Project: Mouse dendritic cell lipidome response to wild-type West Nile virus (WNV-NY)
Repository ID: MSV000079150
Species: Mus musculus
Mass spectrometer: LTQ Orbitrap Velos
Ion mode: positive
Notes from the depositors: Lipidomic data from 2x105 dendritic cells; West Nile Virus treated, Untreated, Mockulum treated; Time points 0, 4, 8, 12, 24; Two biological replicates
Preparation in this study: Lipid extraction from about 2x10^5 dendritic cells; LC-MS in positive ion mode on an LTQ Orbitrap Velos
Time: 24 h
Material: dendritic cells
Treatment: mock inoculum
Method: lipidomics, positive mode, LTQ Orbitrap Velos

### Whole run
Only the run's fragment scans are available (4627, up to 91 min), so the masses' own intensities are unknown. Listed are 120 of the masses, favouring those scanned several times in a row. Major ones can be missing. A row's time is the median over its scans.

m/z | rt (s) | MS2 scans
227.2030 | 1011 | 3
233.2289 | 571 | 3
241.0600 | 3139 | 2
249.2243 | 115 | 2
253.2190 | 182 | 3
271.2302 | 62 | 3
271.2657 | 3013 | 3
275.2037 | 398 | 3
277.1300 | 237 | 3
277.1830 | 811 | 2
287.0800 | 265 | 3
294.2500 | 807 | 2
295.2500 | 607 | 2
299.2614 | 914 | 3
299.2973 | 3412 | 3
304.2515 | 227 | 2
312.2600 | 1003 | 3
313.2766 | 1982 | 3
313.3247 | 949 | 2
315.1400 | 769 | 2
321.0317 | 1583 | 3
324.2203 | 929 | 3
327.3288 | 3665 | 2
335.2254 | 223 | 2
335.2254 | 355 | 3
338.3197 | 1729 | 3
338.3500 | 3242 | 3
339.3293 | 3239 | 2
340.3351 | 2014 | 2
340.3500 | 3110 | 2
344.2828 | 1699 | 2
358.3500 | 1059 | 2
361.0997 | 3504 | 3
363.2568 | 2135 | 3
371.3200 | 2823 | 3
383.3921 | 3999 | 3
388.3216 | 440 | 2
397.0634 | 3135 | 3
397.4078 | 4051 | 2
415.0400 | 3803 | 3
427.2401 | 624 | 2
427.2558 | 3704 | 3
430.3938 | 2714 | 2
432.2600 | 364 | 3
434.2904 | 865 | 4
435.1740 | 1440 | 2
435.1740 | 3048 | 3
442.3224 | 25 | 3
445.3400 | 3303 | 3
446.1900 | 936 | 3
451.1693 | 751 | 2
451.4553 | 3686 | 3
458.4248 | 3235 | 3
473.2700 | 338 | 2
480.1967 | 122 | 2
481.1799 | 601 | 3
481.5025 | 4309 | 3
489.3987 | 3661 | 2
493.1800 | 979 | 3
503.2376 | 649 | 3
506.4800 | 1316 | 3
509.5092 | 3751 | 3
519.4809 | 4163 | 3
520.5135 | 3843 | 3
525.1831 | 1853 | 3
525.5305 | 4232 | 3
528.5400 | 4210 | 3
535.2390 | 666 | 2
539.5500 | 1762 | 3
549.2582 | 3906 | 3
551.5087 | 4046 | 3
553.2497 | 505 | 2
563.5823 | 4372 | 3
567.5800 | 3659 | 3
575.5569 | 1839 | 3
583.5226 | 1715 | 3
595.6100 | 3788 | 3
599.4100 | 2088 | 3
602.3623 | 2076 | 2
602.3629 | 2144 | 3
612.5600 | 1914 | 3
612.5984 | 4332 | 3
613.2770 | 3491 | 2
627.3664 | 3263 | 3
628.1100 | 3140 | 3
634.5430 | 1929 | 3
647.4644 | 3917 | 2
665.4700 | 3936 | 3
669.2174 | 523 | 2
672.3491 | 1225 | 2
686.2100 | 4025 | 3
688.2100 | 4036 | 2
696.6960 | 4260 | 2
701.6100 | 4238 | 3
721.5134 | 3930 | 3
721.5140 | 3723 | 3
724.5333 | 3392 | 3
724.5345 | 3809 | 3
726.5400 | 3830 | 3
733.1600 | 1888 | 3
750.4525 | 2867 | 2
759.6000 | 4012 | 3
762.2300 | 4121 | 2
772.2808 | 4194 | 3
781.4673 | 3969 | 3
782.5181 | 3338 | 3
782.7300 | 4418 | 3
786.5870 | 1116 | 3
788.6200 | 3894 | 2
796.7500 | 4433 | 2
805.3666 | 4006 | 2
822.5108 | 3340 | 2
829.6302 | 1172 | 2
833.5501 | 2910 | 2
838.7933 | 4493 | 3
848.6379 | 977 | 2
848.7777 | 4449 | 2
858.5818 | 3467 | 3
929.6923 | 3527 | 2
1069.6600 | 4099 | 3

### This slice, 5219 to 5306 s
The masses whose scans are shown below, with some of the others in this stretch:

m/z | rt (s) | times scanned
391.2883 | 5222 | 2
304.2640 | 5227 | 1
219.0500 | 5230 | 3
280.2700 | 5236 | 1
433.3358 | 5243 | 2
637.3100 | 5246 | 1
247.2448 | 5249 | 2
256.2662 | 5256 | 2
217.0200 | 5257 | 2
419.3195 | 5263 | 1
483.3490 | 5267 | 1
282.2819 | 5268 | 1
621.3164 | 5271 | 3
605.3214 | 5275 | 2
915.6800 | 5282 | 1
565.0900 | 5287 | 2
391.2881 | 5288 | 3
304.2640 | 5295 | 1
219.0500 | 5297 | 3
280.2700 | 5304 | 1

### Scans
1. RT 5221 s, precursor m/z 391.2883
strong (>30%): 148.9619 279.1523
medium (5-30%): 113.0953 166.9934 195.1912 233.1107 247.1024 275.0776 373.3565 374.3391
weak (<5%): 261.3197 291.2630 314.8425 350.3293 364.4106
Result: Best ion formula, uncertain: C24H39O4+. This scan alone may not settle the call. Much of the strong signal is not assigned to this ion.

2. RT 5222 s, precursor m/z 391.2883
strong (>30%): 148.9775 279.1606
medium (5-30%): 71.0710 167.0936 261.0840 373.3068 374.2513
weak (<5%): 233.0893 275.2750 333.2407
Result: C24H39O4+; most likely C24H38O4 as [M+H]+. No structure assigned. Much of the strong signal is not assigned to this ion.

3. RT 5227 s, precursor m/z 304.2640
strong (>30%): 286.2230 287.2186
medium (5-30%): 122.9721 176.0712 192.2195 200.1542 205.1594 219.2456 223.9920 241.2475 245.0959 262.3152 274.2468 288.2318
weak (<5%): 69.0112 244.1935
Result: The ion is C18H35NNaO+. This ion alone may not settle the call.

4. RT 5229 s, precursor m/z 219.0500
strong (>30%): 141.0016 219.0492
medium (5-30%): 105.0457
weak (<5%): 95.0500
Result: Fragments: 141.0016 C6H5O2S+, 95.0500 C6H7O+. [M+H]+ of C12H10O2S; probably Diphenylsulfone, O=S(=O)(c1ccccc1)c1ccccc1 or a near isomer. Class: Benzene and substituted derivatives.
Structure candidates for C12H10O2S [M+H]+, most likely first:
Diphenylsulfone, O=S(=O)(c1ccccc1)c1ccccc1 46%
something else 54%

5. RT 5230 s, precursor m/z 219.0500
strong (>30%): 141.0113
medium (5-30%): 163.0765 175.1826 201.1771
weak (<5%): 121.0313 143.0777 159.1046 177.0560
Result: Best ion formula, uncertain: C12H11O2S+. This scan alone may not settle the call. Much of the strong signal is not assigned to this ion.

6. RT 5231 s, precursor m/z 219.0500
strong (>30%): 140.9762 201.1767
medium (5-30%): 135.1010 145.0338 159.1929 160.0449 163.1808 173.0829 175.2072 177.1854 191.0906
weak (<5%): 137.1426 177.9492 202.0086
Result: Best ion formula, uncertain: C12H11O2S+. This scan alone may not settle the call. Much of the strong signal is not assigned to this ion.

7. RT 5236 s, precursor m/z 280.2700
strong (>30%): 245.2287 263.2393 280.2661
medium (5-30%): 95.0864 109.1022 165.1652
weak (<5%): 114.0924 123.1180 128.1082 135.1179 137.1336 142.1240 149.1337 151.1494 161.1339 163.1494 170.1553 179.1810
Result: Unknown.

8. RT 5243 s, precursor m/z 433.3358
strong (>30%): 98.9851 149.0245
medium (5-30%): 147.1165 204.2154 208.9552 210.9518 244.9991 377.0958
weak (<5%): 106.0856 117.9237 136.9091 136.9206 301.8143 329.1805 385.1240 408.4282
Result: Best ion formula, uncertain: C27H45O4+.

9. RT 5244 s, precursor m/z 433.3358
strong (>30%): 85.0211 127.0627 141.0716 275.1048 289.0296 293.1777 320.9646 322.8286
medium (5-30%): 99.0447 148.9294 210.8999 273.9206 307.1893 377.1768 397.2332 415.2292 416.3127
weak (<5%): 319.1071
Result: Small ions: 141.0716 C11H9+, 99.0447 C5H7O2+.

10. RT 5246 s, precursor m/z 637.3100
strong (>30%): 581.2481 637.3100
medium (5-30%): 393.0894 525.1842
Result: Candidate ion formulas, none certain: C33H49O10S+ 0.54. If right, neutral C33H48O10S, [M+H]+. Assuming C33H49O10S+: assigned product ions: 581.2481 C29H41O10S+, 525.1842 C25H33O10S+, 393.0894 C15H21O10S+. Precursor loses C4H8 to 581.2481.

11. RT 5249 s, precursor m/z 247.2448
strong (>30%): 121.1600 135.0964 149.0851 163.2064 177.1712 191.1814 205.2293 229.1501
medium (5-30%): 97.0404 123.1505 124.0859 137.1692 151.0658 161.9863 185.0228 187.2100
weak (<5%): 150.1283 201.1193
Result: The ion is C18H31+. This scan alone may not settle the call. Much of the strong signal is not assigned to this ion.

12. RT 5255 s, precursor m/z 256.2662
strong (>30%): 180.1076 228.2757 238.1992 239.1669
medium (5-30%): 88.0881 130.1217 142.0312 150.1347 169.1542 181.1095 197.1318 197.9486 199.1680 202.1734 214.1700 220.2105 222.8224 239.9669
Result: Best ion formula, uncertain: C16H34NO+. Possibly formed in the source. Much of the strong signal is not assigned to this ion.

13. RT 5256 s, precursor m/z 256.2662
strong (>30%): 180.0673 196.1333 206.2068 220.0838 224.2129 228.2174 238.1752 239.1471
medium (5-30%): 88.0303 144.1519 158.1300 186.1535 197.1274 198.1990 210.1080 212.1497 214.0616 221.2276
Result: Precursor loses H2O + NH3 to 221.2276.

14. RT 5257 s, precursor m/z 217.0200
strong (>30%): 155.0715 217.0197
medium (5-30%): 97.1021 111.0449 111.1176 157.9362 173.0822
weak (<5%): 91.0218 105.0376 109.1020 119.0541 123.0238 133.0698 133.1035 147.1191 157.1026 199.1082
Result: Unknown.

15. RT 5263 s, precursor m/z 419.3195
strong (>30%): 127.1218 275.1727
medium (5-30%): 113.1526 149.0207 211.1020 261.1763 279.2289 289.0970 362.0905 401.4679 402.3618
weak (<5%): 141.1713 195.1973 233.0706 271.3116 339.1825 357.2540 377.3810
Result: Best ion formula, uncertain: C26H43O4+. Much of the strong signal is not assigned to this ion.

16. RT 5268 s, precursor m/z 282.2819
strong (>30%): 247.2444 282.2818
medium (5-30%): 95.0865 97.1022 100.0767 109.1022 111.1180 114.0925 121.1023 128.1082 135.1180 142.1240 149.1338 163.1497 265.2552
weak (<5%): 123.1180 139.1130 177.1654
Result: Assigned product ions: 265.2552 C18H33O+, 247.2444 C18H31+. A weak lead: FA 18:1 amide, C18H35NO, [M+H]+.

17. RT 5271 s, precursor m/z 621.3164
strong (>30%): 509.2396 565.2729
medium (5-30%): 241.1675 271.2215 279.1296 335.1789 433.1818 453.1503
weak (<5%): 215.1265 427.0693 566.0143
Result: The ion is C33H51O7P2+. This scan alone may not settle the call. Much of the strong signal is not assigned to this ion.

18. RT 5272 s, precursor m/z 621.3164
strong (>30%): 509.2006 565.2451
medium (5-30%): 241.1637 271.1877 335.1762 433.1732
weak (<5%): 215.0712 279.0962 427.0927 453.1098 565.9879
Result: The ion is C33H51O7P2+. This scan alone may not settle the call.

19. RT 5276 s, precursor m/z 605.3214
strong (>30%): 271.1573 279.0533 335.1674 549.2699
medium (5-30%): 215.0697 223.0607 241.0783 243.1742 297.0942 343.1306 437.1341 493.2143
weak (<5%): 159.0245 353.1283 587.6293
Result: The ion is C33H51O6P2+. This scan alone may not settle the call.

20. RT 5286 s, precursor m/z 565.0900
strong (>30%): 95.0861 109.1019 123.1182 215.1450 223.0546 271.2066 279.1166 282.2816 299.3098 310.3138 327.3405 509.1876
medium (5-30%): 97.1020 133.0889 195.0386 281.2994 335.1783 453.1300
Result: Small ions: 123.1182 C9H15+, 109.1019 C8H13+, 97.1020 C7H13+, 95.0861 C7H11+.

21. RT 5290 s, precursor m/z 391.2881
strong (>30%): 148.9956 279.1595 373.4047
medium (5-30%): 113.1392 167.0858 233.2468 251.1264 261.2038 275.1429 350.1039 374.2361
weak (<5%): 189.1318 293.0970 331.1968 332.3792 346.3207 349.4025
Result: Best ion formula, uncertain: C24H39O4+.

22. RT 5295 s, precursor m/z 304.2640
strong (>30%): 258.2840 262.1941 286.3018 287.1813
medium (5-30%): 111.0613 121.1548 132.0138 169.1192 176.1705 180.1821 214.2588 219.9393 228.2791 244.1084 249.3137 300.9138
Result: Best ion formula, uncertain: C18H35NNaO+. This ion alone may not settle the call. Much of the strong signal is not assigned to this ion.

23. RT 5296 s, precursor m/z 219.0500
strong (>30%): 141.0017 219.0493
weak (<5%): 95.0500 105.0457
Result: Peaks explained: 141.0017 C6H5O2S+, 95.0500 C6H7O+. [M+H]+ of C12H10O2S; probably Diphenylsulfone, O=S(=O)(c1ccccc1)c1ccccc1 or a near isomer. Class: Benzene and substituted derivatives.
Structure candidates for C12H10O2S [M+H]+, most likely first:
Diphenylsulfone, O=S(=O)(c1ccccc1)c1ccccc1 46%
something else 54%

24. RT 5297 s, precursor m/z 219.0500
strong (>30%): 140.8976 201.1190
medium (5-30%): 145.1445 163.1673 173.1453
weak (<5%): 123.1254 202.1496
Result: Best ion formula, uncertain: C12H11O2S+. This scan alone may not settle the call. Much of the strong signal is not assigned to this ion.

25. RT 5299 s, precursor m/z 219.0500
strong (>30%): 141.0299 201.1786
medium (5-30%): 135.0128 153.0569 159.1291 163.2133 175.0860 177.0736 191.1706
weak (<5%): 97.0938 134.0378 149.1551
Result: Best ion formula, uncertain: C12H11O2S+. This scan alone may not settle the call. Much of the strong signal is not assigned to this ion.

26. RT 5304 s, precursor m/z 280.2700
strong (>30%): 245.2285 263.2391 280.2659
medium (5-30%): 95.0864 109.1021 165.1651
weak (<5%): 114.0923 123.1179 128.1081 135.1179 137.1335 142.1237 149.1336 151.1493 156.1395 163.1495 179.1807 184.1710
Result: Not annotated.

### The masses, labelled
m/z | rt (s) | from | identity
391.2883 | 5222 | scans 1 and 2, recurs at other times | probably C24H38O4 [M+H]+ (the spectrum may be mixed) (perhaps background, or a peak's tail)
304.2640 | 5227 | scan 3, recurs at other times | probably C18H35NNaO+ (perhaps background, or a peak's tail)
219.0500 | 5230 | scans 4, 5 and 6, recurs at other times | likely Diphenylsulfone or an isomer, C12H10O2S [M+H]+, usually a lab contaminant (perhaps background, or a peak's tail)
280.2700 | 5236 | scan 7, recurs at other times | unassigned (perhaps background, or a peak's tail)
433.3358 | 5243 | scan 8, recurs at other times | tentatively C27H45O4+ (perhaps background, or a peak's tail)
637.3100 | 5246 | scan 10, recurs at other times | unassigned (perhaps background, or a peak's tail)
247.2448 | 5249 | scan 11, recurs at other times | probably C18H31+ (the spectrum may be mixed) (perhaps background, or a peak's tail)
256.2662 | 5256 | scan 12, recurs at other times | tentatively C16H34NO+ (the spectrum may be mixed) (perhaps background, or a peak's tail)
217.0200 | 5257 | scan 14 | unassigned
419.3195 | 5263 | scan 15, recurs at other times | tentatively C26H43O4+ (the spectrum may be mixed) (perhaps background, or a peak's tail)
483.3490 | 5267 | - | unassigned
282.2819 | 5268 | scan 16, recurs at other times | tentatively FA 18:1 amide, C18H35NO [M+H]+, usually a lab contaminant (perhaps background, or a peak's tail)
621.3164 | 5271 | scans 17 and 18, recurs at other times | probably C33H51O7P2+ (the spectrum may be mixed) (perhaps background, or a peak's tail)
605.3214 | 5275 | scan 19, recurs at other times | probably C33H51O6P2+ (perhaps background, or a peak's tail)
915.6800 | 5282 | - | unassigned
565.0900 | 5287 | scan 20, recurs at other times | unassigned (perhaps background, or a peak's tail)
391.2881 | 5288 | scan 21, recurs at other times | tentatively C24H39O4+ (perhaps background, or a peak's tail)
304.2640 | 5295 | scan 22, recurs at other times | tentatively C18H35NNaO+ (the spectrum may be mixed) (perhaps background, or a peak's tail)
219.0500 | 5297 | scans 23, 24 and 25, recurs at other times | likely Diphenylsulfone or an isomer, C12H10O2S [M+H]+, usually a lab contaminant (perhaps background, or a peak's tail)
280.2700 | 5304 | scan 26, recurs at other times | unassigned (perhaps background, or a peak's tail)